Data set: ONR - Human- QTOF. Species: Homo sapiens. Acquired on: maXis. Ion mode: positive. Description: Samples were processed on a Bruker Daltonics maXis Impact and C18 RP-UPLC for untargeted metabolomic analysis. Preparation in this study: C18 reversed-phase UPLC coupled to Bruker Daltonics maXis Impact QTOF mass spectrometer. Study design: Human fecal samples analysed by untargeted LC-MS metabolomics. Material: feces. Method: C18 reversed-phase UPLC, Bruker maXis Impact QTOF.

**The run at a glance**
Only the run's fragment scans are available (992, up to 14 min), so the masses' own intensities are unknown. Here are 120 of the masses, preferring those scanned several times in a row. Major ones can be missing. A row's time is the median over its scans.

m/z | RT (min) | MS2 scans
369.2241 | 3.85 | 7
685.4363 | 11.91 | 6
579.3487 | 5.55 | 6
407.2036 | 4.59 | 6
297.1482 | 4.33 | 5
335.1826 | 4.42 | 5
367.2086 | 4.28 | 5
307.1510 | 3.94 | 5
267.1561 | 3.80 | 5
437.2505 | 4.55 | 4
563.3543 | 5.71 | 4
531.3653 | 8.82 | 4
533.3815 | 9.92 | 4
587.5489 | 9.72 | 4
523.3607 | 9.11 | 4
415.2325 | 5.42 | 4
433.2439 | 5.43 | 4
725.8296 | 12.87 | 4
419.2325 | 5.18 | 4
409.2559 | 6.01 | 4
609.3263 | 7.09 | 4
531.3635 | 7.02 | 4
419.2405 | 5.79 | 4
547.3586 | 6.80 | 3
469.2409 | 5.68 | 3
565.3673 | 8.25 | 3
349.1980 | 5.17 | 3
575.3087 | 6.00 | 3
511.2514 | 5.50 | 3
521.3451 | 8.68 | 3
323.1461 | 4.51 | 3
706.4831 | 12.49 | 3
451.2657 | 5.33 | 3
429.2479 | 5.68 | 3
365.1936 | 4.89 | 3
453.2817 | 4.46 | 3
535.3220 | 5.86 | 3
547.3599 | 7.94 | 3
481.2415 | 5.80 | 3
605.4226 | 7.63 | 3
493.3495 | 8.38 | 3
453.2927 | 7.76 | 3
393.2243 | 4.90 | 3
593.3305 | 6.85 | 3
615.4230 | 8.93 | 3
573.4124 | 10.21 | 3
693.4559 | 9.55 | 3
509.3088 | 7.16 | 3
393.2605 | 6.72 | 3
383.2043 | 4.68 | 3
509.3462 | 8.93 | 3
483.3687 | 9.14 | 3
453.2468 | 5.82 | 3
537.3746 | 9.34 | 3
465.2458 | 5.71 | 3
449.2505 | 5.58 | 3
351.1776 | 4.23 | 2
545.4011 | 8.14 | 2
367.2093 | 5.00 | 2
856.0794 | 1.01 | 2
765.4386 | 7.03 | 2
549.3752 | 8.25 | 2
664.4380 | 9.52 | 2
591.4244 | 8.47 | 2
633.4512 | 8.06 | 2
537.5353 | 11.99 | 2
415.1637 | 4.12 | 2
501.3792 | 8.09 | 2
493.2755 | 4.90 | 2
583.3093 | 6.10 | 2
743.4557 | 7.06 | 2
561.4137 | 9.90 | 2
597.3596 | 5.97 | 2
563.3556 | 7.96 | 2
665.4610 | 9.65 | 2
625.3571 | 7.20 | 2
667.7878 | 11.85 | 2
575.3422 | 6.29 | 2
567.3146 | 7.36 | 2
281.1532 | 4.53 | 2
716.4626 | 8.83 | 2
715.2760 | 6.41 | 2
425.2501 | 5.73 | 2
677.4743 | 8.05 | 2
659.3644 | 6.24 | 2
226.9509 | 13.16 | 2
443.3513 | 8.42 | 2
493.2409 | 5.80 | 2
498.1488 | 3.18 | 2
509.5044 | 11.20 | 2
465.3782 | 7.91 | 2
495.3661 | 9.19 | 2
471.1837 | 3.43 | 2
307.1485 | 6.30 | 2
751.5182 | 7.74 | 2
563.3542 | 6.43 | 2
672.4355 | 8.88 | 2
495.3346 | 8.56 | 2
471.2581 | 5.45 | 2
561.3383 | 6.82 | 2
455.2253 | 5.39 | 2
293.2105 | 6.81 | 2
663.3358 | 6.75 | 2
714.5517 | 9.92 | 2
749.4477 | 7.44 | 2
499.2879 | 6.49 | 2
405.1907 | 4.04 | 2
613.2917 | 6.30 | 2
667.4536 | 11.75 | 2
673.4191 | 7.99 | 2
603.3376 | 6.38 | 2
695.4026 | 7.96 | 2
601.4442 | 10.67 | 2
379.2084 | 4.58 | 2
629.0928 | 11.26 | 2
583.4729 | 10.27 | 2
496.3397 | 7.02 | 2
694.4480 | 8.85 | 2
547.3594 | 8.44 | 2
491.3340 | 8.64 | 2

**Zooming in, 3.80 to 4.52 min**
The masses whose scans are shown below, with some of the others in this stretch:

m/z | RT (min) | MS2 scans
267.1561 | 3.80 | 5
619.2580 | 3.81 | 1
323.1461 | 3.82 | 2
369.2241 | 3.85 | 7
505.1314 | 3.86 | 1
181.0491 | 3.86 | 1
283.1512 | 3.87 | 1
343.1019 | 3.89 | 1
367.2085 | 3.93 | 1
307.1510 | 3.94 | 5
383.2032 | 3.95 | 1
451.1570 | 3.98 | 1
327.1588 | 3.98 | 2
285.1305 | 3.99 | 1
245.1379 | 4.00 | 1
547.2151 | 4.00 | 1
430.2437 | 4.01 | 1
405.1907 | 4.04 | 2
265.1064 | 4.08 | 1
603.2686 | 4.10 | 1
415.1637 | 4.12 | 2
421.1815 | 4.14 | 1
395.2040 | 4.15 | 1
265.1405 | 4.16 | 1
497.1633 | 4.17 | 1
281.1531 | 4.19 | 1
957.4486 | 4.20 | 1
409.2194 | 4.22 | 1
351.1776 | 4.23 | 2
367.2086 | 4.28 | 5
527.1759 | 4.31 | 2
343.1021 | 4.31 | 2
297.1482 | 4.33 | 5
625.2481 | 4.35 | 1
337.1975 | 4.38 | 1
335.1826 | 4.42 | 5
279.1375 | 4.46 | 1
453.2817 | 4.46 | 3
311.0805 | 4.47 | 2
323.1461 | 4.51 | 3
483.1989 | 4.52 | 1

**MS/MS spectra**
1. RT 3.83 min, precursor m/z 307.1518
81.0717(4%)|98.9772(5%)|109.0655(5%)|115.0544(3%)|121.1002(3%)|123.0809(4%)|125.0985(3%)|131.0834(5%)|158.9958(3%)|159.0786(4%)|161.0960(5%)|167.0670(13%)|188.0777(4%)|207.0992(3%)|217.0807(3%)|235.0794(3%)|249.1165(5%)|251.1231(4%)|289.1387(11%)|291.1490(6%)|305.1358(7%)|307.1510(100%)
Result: Tentative composition C15H24NaO5+.

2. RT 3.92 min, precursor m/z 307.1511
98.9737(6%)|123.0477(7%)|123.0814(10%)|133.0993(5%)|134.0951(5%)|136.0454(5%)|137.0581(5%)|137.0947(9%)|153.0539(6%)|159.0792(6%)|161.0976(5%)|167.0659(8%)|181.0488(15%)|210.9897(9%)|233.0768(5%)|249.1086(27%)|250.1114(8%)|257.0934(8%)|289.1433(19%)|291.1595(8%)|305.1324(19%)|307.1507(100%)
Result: Tentative composition C15H24NaO5+.

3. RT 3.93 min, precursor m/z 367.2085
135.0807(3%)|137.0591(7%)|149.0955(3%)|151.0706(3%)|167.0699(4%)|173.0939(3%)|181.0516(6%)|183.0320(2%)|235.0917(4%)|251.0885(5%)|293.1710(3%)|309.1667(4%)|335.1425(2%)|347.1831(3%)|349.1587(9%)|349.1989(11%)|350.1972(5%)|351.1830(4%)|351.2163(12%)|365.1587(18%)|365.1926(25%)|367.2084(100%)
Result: Tentative composition C18H32NaO6+.

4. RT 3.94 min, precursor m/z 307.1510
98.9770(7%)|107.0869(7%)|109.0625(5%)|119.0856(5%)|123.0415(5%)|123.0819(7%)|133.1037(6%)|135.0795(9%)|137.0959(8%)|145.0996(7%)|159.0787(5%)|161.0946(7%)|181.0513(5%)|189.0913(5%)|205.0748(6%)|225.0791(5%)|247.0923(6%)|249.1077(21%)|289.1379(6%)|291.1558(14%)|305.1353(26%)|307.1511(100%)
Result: Ion C15H24NaO5+, likely [M+Na]+ of C15H24O5; structure open.

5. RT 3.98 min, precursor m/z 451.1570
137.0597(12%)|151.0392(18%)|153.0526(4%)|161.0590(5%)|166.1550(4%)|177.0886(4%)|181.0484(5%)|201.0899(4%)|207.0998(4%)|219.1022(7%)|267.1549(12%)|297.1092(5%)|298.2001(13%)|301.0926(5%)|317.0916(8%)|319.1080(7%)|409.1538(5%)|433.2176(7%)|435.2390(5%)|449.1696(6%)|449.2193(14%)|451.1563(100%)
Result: Tentative composition C20H28NaO10+.

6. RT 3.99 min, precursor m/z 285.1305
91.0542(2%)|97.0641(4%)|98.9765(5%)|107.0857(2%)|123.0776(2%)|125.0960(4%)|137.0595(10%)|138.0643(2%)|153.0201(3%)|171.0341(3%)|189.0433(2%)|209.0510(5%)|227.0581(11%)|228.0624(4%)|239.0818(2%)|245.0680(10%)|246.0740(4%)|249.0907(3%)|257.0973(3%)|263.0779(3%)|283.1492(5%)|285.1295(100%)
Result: The ion is C12H22NaO6+. Another ion of the same compound would help confirm this.

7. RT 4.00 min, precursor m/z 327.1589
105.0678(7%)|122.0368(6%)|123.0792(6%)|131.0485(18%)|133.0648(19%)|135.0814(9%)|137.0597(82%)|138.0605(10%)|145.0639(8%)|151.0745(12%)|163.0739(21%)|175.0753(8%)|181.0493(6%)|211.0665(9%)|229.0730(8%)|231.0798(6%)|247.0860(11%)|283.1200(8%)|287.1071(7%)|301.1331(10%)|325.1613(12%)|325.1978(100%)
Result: The ion is C20H23O4+.

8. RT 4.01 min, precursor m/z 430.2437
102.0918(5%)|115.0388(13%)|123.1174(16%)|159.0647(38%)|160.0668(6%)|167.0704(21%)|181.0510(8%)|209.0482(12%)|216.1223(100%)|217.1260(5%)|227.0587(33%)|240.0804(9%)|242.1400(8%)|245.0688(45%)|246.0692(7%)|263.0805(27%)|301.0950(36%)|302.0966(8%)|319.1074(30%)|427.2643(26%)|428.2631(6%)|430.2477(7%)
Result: [M+H]+ of C21H35NO8; a weak lead is COC(=O)CCC(=O)OCCN1C(C)(C)CC(OC(=O)CCC(=O)OC)CC1(C)C or something close to it.

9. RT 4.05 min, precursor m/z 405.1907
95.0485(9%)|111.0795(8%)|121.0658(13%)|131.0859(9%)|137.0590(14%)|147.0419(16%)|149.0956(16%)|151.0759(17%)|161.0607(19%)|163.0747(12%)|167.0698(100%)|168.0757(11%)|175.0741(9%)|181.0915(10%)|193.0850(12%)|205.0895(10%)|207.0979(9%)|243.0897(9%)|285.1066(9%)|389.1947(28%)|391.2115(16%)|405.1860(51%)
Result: By mass alone: 151.0759 C9H11O2+, 131.0859 C10H11+.

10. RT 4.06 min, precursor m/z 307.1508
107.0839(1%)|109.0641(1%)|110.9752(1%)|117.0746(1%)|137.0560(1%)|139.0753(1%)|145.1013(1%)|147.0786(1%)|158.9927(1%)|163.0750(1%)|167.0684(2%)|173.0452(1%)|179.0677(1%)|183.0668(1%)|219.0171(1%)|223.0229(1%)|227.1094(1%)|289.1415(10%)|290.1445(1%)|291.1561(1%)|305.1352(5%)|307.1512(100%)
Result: The ion is C15H24NaO5+. Estimated probability 0.92.
Fragment ions:
  m/z 109.0641 C7H9O+
  m/z 139.0753 C8H11O2+
  m/z 145.1013 C11H13+
  m/z 147.0786 C8H12NaO+
  m/z 163.0750 C10H11O2+
  m/z 167.0684 C7H12NaO3+
  m/z 173.0452 C7H9O5+
  m/z 179.0677 C8H12NaO3+
  m/z 289.1415 C15H22NaO4+ loss of H2O
  m/z 307.1512 C15H24NaO5+ (precursor)

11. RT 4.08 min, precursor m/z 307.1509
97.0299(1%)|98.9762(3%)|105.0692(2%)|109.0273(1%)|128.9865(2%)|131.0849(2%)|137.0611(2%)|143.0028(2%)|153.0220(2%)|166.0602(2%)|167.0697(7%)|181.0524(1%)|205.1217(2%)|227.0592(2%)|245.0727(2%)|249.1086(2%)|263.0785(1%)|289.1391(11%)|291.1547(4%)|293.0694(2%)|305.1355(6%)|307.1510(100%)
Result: Tentative composition C15H24NaO5+.

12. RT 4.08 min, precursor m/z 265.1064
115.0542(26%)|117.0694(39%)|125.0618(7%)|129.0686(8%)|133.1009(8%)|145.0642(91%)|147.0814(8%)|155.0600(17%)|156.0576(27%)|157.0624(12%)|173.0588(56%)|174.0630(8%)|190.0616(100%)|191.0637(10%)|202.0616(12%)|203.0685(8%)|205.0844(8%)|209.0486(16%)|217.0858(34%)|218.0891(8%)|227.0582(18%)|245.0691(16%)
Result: Ion C14H17O5+, likely [M+H]+ of C14H16O5; structure open. Estimated probability 0.81.
Fragment ions:
  m/z 115.0542 C9H7+
  m/z 117.0694 C9H9+
  m/z 133.1009 C10H13+
  m/z 145.0642 C10H9O+
  m/z 156.0576 C11H8O+•
  m/z 173.0588 C11H9O2+ loss of C3H8O3
  m/z 190.0616 C11H10O3+•
  m/z 202.0616 C12H10O3+•
  m/z 217.0858 C13H13O3+ loss of CH4O2
Structure candidates for C14H16O5 [M+H]+, most likely first:
  COC(=O)C=CC=Cc1cc(OC)c(O)c(OC)c1, p=0.46
  [2,6-dimethoxy-4-[(E)-3-oxobut-1-enyl]phenyl] acetate, COc1cc(C=CC(C)=O)cc(OC)c1OC(C)=O, p=0.06
  none of these, p=0.48

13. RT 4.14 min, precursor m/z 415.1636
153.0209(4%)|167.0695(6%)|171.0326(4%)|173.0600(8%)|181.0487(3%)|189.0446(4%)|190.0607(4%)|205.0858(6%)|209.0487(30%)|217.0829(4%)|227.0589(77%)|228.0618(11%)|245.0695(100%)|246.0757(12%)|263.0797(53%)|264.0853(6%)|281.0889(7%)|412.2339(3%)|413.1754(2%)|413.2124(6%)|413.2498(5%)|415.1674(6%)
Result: Tentative formulas, best first: C17H27N4O6S+, score 0.25.

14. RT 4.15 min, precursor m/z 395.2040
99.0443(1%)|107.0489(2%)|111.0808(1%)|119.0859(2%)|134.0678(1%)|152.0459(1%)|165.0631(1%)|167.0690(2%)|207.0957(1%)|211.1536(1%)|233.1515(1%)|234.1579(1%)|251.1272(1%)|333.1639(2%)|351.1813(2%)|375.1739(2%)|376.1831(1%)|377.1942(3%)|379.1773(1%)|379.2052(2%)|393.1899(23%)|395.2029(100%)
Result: Tentative composition C19H32NaO7+.

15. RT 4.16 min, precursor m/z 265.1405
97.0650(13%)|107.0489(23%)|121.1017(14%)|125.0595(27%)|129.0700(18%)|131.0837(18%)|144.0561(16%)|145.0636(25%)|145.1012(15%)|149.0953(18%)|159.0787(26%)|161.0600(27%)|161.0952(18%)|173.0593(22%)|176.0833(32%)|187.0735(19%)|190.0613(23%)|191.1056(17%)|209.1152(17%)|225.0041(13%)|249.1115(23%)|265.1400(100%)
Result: Ion C13H22NaO4+, likely [M+Na]+ of C13H22O4; structure open. A better scan would help confirm this. Estimated probability 0.72.
Fragment ions:
  m/z 97.0650 C6H9O+
  m/z 107.0489 C7H7O+
  m/z 121.1017 C9H13+
  m/z 125.0595 C7H9O2+
  m/z 129.0700 C10H9+
  m/z 145.1012 C11H13+
  m/z 149.0953 C10H13O+
  m/z 159.0787 C9H12NaO+
  m/z 161.0952 C11H13O+
  m/z 191.1056 C12H15O2+
  m/z 209.1152 C10H18NaO3+ loss of C3H4O
  m/z 265.1400 C13H22NaO4+ (precursor)

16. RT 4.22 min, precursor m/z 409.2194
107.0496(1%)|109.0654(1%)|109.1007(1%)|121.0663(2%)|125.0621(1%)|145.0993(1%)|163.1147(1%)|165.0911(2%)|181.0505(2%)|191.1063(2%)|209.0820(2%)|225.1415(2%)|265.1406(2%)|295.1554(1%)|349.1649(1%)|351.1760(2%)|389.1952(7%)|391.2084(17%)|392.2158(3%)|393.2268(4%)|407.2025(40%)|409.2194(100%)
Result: Tentative composition C20H34NaO7+.

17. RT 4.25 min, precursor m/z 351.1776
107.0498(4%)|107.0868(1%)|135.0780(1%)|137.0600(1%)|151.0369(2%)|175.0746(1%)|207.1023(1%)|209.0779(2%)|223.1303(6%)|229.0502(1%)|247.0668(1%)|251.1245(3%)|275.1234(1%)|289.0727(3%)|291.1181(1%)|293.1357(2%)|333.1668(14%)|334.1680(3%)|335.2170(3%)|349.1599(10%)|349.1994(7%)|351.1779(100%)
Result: Tentative composition C17H28NaO6+. Estimated probability 0.82.
Fragment ions:
  m/z 107.0498 C7H7O+
  m/z 135.0780 C7H12NaO+
  m/z 137.0600 C8H9O2+
  m/z 151.0369 C6H8NaO3+
  m/z 175.0746 C11H11O2+
  m/z 207.1023 C12H15O3+
  m/z 209.0779 C9H14NaO4+
  m/z 223.1303 C11H20NaO3+
  m/z 251.1245 C12H20NaO4+
  m/z 293.1357 C14H22NaO5+ loss of C3H6O
  m/z 333.1668 C17H26NaO5+ loss of H2O
  m/z 351.1779 C17H28NaO6+ (precursor)

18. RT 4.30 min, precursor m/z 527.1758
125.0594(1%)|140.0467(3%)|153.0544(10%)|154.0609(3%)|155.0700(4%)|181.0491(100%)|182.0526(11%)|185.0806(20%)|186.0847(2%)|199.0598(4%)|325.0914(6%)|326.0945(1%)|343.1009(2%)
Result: [M+H]+ of C24H30O13; a weak lead is COc1cc(C(=O)OCC2OC(Oc3cc(OC)c(OC)c(OC)c3)C(O)C(O)C2O)cc(OC)c1O or something close to it. Estimated probability 0.53. Class: Tannins.
Fragment ions:
  m/z 153.0544 C8H9O3+
  m/z 181.0491 C9H9O4+
  m/z 185.0806 C9H13O4+
  m/z 199.0598 C9H11O5+
  m/z 325.0914 C15H17O8+
Structure candidates for C24H30O13 [M+H]+, most likely first:
  COc1cc(C(=O)OCC2OC(Oc3cc(OC)c(OC)c(OC)c3)C(O)C(O)C2O)cc(OC)c1O, p=0.12
  COc1cc(OC)c(OC2OC(COC(=O)c3cc(OC)c(O)c(OC)c3)C(O)C(O)C2O)c(OC)c1 (in silico), p=0.04
  none of these, p=0.84

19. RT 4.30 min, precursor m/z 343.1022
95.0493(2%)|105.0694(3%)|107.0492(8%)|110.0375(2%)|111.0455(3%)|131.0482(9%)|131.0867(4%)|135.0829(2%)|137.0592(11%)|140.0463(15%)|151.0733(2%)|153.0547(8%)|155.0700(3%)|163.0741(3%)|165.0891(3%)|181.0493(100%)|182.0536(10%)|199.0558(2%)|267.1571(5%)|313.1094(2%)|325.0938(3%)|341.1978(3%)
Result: [M+H-H2O]+ of C15H20O10; a weak lead is COc1cc(C(=O)OCC2OC(O)C(O)C(O)C2O)cc(OC)c1O or something close to it. Estimated probability 0.50.
Fragment ions:
  m/z 107.0492 C7H7O+
  m/z 131.0482 C9H7O+
  m/z 137.0592 C8H9O2+
  m/z 140.0463 C7H8O3+•
  m/z 153.0547 C8H9O3+
  m/z 181.0493 C9H9O4+
Structure candidates, most likely first:
  COc1cc(C(=O)OCC2OC(O)C(O)C(O)C2O)cc(OC)c1O as [M+H-H2O]+, p=0.43
  Benzoic acid + 1O, 2MeO, O-Hex, COc1cc(C(=O)OC2OC(CO)C(O)C(O)C2O)cc(OC)c1O as [M+H-H2O]+, p=0.06
  COc1cc(C(=O)OC2C(O)OC(CO)C(O)C2O)cc(OC)c1O as [M+H-H2O]+, p=0.05
  COc1cc(C(=O)OC2C(O)C(O)OC(CO)C2O)cc(OC)c1O as [M+H-H2O]+ (in silico), p=0.05
  COc1cc2cc(OC)c1OC1OC(COC2=O)C(O)C(O)C1O as [M+H]+, p=0.03
  none of these, p=0.38

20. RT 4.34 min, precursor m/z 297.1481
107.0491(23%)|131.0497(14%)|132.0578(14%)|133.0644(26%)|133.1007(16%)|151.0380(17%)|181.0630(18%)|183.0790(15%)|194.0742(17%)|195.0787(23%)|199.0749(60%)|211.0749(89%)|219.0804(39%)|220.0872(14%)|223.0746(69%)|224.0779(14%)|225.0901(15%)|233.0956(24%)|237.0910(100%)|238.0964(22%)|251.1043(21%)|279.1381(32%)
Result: The ion is C19H21O3+. Estimated probability 1.00.
Fragment ions:
  m/z 107.0491 C7H7O+
  m/z 131.0497 C9H7O+
  m/z 132.0578 C9H8O+•
  m/z 133.0644 C9H9O+
  m/z 133.1007 C10H13+
  m/z 151.0380 C8H7O3+
  m/z 199.0749 C13H11O2+ loss of C6H10O
  m/z 211.0749 C14H11O2+ loss of C5H10O
  m/z 219.0804 C16H11O+
  m/z 220.0872 C16H12O+•
  m/z 223.0746 C15H11O2+ loss of C4H10O
  m/z 225.0901 C15H13O2+ loss of C4H8O
  m/z 233.0956 C17H13O+
  m/z 237.0910 C16H13O2+ loss of C3H8O
  m/z 279.1381 C19H19O2+ loss of H2O

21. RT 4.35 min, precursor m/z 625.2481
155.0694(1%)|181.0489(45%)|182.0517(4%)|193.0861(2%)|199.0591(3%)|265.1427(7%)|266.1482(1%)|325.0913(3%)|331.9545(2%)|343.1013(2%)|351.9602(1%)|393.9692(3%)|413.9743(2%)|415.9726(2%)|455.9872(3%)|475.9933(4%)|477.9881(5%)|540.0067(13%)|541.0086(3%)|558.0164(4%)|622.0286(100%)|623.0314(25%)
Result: Tentative composition C30H41O14+. Some main peaks are unassigned, so the spectrum may be mixed.

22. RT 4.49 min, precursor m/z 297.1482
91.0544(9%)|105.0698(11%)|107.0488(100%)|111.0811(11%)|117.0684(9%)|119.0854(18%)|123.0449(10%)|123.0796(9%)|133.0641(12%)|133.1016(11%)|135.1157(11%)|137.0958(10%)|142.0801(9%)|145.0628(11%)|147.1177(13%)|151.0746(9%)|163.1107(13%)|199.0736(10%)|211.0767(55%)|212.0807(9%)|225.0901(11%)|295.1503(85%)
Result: The ion is C19H21O3+. Estimated probability 0.93.
Fragment ions:
  m/z 91.0544 C7H7+
  m/z 105.0698 C8H9+
  m/z 107.0488 C7H7O+
  m/z 111.0811 C7H11O+
  m/z 119.0854 C9H11+
  m/z 123.0449 C7H7O2+
  m/z 123.0796 C8H11O+
  m/z 133.0641 C9H9O+
  m/z 133.1016 C10H13+
  m/z 137.0958 C9H13O+
  m/z 147.1177 C11H15+
  m/z 151.0746 C9H11O2+
  m/z 163.1107 C11H15O+
  m/z 225.0901 C15H13O2+ loss of C4H8O

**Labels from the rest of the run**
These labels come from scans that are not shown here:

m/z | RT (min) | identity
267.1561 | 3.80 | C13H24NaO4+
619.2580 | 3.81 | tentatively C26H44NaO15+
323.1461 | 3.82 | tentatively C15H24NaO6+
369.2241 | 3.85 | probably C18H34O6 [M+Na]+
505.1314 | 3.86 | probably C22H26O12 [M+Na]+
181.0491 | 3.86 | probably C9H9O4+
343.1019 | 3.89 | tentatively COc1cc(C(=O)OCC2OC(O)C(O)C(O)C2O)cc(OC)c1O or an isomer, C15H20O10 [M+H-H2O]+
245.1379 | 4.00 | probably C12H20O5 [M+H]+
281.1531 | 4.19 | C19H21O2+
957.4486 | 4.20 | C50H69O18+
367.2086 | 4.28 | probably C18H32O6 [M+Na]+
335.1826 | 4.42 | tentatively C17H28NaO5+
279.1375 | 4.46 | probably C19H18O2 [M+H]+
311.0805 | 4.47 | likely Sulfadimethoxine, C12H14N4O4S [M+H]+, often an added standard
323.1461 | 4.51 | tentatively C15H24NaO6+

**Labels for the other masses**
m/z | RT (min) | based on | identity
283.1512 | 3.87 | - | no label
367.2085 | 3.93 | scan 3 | tentatively C18H32NaO6+
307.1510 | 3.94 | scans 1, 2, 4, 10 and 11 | probably C15H24O5 [M+Na]+
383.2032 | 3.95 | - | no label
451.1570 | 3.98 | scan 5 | tentatively C20H28NaO10+
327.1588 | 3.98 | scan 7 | probably C20H23O4+
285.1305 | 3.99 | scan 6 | probably C12H22NaO6+
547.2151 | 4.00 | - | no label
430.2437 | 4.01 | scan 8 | tentatively COC(=O)CCC(=O)OCCN1C(C)(C)CC(OC(=O)CCC(=O)OC)CC1(C)C or an isomer, C21H35NO8 [M+H]+, usually a lab contaminant
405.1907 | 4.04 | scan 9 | no label
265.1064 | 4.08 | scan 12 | probably C14H16O5 [M+H]+
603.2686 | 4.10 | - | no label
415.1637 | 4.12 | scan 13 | no label
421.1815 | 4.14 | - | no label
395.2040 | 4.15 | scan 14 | tentatively C19H32NaO7+
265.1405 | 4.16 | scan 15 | probably C13H22O4 [M+Na]+
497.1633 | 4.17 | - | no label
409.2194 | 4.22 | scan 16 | tentatively C20H34NaO7+
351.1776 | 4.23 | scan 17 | tentatively C17H28NaO6+
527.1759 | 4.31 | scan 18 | tentatively COc1cc(C(=O)OCC2OC(Oc3cc(OC)c(OC)c(OC)c3)C(O)C(O)C2O)cc(OC)c1O or an isomer, C24H30O13 [M+H]+
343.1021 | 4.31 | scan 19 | tentatively COc1cc(C(=O)OCC2OC(O)C(O)C(O)C2O)cc(OC)c1O or an isomer, C15H20O10 [M+H-H2O]+
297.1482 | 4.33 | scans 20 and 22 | C19H21O3+
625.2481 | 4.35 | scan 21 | tentatively C30H41O14+ (the spectrum may be mixed)
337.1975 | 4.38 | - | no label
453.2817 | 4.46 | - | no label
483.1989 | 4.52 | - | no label